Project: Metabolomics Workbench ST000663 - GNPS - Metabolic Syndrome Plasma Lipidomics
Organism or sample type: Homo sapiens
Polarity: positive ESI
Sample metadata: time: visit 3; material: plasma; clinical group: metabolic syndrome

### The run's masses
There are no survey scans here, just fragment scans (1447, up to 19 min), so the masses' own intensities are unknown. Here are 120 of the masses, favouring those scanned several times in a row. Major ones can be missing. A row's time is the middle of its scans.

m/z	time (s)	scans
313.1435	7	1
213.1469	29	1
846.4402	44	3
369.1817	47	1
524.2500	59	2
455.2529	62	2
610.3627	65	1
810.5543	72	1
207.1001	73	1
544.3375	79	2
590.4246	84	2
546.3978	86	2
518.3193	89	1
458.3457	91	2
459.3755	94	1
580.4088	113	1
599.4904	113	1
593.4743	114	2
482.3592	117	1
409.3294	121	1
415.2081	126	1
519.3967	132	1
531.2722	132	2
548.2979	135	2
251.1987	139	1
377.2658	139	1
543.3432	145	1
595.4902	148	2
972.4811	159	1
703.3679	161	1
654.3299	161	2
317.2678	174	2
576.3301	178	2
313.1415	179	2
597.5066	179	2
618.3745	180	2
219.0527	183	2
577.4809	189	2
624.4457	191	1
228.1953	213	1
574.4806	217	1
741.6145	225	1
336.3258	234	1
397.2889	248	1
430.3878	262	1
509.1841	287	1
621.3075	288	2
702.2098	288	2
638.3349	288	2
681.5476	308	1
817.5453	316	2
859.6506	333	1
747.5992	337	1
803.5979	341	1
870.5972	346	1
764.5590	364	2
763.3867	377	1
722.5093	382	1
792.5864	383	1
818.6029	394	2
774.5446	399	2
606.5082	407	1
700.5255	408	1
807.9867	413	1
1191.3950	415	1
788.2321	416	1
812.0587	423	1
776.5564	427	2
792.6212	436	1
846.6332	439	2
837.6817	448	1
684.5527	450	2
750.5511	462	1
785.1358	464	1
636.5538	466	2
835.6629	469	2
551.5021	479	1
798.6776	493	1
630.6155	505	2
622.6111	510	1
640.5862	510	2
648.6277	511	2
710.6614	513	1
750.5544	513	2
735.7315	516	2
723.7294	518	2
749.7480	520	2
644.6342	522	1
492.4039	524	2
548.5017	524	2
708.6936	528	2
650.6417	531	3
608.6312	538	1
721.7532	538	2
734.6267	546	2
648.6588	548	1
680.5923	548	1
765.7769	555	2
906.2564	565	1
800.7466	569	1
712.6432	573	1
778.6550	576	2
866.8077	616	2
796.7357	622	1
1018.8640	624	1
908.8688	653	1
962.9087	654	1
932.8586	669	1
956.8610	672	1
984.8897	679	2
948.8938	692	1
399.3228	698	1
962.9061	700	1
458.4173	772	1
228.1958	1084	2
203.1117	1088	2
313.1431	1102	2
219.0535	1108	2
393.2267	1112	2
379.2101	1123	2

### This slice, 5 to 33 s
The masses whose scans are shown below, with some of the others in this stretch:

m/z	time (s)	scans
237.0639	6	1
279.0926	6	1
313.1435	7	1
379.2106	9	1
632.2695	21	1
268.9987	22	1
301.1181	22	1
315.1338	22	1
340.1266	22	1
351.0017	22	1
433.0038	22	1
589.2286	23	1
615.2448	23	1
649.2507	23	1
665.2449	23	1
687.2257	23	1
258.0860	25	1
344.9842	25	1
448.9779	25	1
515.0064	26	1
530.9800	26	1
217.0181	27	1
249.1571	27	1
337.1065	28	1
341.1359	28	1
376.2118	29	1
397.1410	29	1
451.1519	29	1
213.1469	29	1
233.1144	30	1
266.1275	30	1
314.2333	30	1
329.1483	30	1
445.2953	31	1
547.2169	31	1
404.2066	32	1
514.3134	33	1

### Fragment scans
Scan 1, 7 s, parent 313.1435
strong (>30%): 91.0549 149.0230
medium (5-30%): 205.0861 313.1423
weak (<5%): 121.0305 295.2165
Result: [M+H]+ of C19H20O4; probably Benzyl butyl phthalate, CCCCOC(=O)c1ccccc1C(=O)OCc1ccccc1 or a near isomer.
Possible structures for C19H20O4 [M+H]+ (probability):
- Benzyl butyl phthalate, CCCCOC(=O)c1ccccc1C(=O)OCc1ccccc1, p=45%
- other, p=55%
Peak assignments:
- 91.0549 C7H7+
- 149.0230 C8H5O3+ loss of C11H16O
- 205.0861 C12H13O3+ loss of C7H8O
- 313.1423 precursor

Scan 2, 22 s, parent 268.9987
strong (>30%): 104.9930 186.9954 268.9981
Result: Reads as salt cluster ion (C6H9O6Na4+).

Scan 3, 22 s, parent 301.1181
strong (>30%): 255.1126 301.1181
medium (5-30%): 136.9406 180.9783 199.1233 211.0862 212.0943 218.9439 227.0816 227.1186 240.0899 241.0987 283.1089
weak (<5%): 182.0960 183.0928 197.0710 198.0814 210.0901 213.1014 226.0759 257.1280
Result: Tentative composition C16H17N2O4+. May be an in-source fragment.
Peak assignments:
- 199.1233 C13H15N2+ loss of C3H2O4
- 210.0901 C14H12NO+ loss of C2H5NO3
- 211.0862 C13H11N2O+ loss of C3H6O3
- 213.1014 C13H13N2O+ loss of C3H4O3
- 227.0816 C13H11N2O2+ loss of C3H6O2
- 227.1186 C14H15N2O+ loss of C2H2O3
- 240.0899 C14H12N2O2+•
- 241.0987 C14H13N2O2+ loss of C2H4O2
- 255.1126 C15H15N2O2+ loss of CH2O2
- 283.1089 C16H15N2O3+ loss of H2O
- 301.1181 precursor

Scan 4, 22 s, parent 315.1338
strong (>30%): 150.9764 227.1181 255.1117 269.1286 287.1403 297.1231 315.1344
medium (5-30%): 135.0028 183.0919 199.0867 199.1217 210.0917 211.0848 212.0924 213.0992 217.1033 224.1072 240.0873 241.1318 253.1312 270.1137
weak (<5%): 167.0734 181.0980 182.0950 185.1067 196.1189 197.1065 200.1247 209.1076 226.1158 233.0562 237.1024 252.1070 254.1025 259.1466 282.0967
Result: Tentative composition C17H19N2O4+.
Possible structures for C17H18N2O4 [M+H]+ (probability):
- C=CC1=C(C)C(=O)NC1=Cc1[nH]c(C=O)c(CCC(=O)O)c1C, p=27%
- C=CC1=C(C)C(=Cc2[nH]c(C=O)c(CCC(=O)O)c2C)NC1=O, p=12%
- CCC1=C(C)C(=O)n2c1cc1c(C)c(CC(=O)O)c(C)n1c2=O, p=5%
- other, p=56%
Peak assignments:
- 181.0980 C9H13N2O2+ loss of C8H6O2
- 183.0919 C12H11N2+ loss of C5H8O4
- 185.1067 C12H13N2+ loss of C5H6O4
- 197.1065 C13H13N2+ loss of C4H6O4
- 199.0867 C12H11N2O+ loss of C5H8O3
- 199.1217 C13H15N2+ loss of C4H4O4
- 209.1076 C14H13N2+ loss of C3H6O4
- 210.0917 C14H12NO+ loss of C3H7NO3
- 212.0924 C10H14NO4+ loss of C7H5N
- 224.1072 C15H14NO+ loss of C2H5NO3
- 227.1181 C14H15N2O+ loss of C3H4O3
- 233.0562 C11H9N2O4+ loss of C6H10
- 237.1024 C15H13N2O+ loss of C2H6O3
- 241.1318 C15H17N2O+ loss of C2H2O3
- 255.1117 C15H15N2O2+ loss of C2H4O2
- 269.1286 C16H17N2O2+ loss of CH2O2
- 270.1137 C16H16NO3+ loss of CH3NO
- 287.1403 C16H19N2O3+ loss of CO
- 297.1231 C17H17N2O3+ loss of H2O
- 315.1344 precursor

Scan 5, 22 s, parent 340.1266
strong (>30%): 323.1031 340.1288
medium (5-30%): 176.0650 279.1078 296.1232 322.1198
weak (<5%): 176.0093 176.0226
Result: Ion C16H20F2N3OS+; neutral C16H19F2N3OS, RDBE 8; structure open.
Peak assignments:
- 176.0650 C6H11FN3S+ loss of C10H9FO
- 296.1232 C14H19FN3OS+ loss of C2HF
- 322.1198 C16H18F2N3S+ loss of H2O
- 323.1031 C16H17F2N2OS+ loss of NH3
- 340.1288 precursor

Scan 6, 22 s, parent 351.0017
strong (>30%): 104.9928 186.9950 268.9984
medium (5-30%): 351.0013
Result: Reads as salt cluster ion (C8H12O8Na5+).

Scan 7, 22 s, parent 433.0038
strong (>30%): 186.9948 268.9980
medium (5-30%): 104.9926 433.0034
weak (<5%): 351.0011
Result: Reads as salt cluster ion (C10H15O10Na6+).

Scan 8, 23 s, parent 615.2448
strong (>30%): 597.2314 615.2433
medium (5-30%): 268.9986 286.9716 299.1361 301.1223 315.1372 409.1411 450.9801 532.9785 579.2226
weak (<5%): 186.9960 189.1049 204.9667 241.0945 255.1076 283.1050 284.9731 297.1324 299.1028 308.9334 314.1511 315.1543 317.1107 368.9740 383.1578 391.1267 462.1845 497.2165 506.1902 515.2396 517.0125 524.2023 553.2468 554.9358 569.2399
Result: Ion C33H35N4O8+, likely [M+H]+ of C33H34N4O8; structure open. A better scan would help confirm this.
Possible structures for C33H34N4O8 [M+H]+ (probability):
- COc1cc(-c2ccc(N3CCCN(c4ccc(-c5cc(OC)c(C(=O)O)c(OC)c5)cn4)CC3)nc2)cc(OC)c1C(=O)O, p=28%
- C=CC1=C(C)C(=Cc2[nH]c(C=C3N=C(C=C4NC(=O)C(C)=C4CC(=O)O)C(C)=C3CCC(=O)O)c(CCC(=O)O)c2C)NC1=O (in silico), p=3%
- other, p=69%
Peak assignments:
- 299.1028 C16H15N2O4+
- 301.1223 C21H17O2+
- 315.1372 C22H19O2+
- 315.1543 C14H23N2O6+
- 462.1845 C22H28N3O8+ loss of C11H7N
- 506.1902 C27H28N3O7+ loss of C6H7NO
- 524.2023 C27H30N3O8+ loss of C6H5N
- 553.2468 C32H33N4O5+ loss of CH2O3
- 569.2399 C32H33N4O6+ loss of CH2O2
- 579.2226 C33H31N4O6+ loss of 2 H2O
- 597.2314 C33H33N4O7+ loss of H2O
- 615.2433 precursor

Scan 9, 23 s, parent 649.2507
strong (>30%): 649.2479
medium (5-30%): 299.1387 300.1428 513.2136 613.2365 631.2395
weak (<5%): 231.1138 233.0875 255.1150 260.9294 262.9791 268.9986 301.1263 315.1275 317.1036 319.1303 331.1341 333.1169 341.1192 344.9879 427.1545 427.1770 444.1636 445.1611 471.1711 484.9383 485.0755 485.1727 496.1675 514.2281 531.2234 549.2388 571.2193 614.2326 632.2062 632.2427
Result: Best formula C32H39F2N2O8P as [M+H]+; not identified further.
Peak assignments:
- 614.2326 C32H38FNO8P+ loss of H2FN
- 631.2395 C32H38F2N2O7P+ loss of H2O
- 649.2479 precursor

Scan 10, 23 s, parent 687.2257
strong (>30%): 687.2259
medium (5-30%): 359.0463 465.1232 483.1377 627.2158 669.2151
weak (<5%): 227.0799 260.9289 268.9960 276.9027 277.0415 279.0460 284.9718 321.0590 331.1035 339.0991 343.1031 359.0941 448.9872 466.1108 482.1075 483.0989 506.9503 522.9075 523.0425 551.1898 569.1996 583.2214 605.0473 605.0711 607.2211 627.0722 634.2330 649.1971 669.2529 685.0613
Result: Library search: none. Tentative formulas, best first: C29H39N2O17+, score 0.14. Mass differences fit H2O to 669.2151.

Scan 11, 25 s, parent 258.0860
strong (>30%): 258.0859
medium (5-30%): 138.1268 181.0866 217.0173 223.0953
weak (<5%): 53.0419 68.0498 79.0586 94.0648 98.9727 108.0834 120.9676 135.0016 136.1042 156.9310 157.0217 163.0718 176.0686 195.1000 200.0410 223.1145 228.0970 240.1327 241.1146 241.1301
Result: Tentative composition C9H18NNaO4P+. This ion alone may not settle the call.
Peak assignments:
- 68.0498 C4H6N+ loss of C5H12NaO4P
- 120.9676 C2H2O4P+ loss of C7H16NNa
- 138.1268 C9H16N+ loss of H2NaO4P
- 258.0859 precursor

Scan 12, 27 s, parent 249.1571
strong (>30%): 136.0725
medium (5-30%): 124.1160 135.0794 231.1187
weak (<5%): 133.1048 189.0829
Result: The ion is C12H22N2NaO2+.
Peak assignments:
- 135.0794 C9H11O+
- 136.0725 C6H11NNaO+ loss of C6H11NO

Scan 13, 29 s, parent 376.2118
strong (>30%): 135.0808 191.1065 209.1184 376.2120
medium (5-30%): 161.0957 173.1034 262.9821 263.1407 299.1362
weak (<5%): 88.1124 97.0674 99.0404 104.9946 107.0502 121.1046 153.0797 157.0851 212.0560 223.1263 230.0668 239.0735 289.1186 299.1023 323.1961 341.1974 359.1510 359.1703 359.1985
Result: The ion is C21H30NO5+.
Peak assignments:
- 135.0808 C9H11O+
- 161.0957 C11H13O+
- 191.1065 C12H15O2+ loss of C9H15NO3
- 209.1184 C12H17O3+ loss of C9H13NO2
- 212.0560 C9H10NO5+ loss of C12H20
- 376.2120 precursor

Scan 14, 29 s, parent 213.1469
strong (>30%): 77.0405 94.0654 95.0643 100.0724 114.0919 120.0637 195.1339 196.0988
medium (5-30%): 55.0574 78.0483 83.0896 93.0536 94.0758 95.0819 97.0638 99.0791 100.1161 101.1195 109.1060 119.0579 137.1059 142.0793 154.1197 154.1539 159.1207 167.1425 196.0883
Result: Tentative composition C12H21O3+. A better scan would help confirm this.

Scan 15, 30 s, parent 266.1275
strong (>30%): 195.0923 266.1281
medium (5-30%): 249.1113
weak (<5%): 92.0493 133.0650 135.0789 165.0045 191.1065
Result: Ion C16H16N3O+, likely [M+H]+ of C16H15N3O; structure open.
Peak assignments:
- 92.0493 C6H6N+ loss of C10H10N2O
- 133.0650 C9H9O+ loss of C7H7N3
- 195.0923 C13H11N2+ loss of C3H5NO
- 266.1281 precursor

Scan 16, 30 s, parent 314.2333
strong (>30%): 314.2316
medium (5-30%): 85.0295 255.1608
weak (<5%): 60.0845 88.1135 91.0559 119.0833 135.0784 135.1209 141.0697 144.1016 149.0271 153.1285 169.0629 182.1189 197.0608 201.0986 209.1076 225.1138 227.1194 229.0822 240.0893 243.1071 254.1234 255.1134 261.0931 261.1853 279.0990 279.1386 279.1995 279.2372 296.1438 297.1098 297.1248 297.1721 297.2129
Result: CAR 10:1, C17H31NO4, [M+H]+; acylcarnitine by its class-specific fragments.
Peak assignments:
- 85.0295 C4H5O2+
- 141.0697 C11H9+
- 144.1016 C7H14NO2+ loss of C10H18O2
- 261.1853 C17H25O2+ loss of 2 H2O + NH3
- 314.2316 precursor

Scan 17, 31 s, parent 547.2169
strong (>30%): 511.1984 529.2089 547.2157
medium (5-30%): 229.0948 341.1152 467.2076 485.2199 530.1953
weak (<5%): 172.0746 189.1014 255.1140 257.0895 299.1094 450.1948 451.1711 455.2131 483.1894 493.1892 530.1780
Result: Ion C29H31N4O7+, likely [M+H]+ of C29H30N4O7; structure open.
Peak assignments:
- 485.2199 C28H29N4O4+ loss of CH2O3
- 493.1892 C29H25N4O4+ loss of 3 H2O
- 511.1984 C29H27N4O5+ loss of 2 H2O
- 529.2089 C29H29N4O6+ loss of H2O
- 530.1953 C29H28N3O7+ loss of NH3
- 547.2157 precursor

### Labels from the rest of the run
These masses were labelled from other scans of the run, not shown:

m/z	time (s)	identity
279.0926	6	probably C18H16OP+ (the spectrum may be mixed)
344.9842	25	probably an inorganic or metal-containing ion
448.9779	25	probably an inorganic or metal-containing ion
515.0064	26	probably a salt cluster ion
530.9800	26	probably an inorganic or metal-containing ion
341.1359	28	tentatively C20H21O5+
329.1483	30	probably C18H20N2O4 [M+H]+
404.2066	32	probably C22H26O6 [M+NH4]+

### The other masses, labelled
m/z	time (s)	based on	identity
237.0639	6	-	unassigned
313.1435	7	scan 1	likely Benzyl butyl phthalate or an isomer, C19H20O4 [M+H]+, usually a lab contaminant
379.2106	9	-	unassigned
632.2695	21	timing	probably [M+NH4]+ of the molecule that gives 615.2448 (C33H34N4O8)
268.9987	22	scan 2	probably a salt cluster ion
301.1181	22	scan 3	tentatively C16H17N2O4+
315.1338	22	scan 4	tentatively C17H19N2O4+
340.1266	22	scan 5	C16H20F2N3OS+
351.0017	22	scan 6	probably a salt cluster ion
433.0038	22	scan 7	probably a salt cluster ion
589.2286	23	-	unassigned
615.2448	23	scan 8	probably C33H34N4O8 [M+H]+
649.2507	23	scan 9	probably C32H39F2N2O8P [M+H]+
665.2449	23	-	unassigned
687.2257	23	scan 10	unassigned
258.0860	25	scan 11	tentatively C9H18NNaO4P+
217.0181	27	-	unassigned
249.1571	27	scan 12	C12H22N2NaO2+
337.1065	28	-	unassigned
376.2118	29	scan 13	C21H30NO5+
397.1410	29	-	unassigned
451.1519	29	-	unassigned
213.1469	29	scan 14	tentatively C12H21O3+
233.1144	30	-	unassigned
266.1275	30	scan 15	probably C16H15N3O [M+H]+
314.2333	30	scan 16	CAR 10:1, C17H31NO4 [M+H]+
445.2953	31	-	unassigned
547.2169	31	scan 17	probably C29H30N4O7 [M+H]+
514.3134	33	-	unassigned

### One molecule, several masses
- At 23 s, 2 masses probably come from one molecule, C33H34N4O8: 615.2448 [M+H]+ and 632.2695 [M+NH4]+.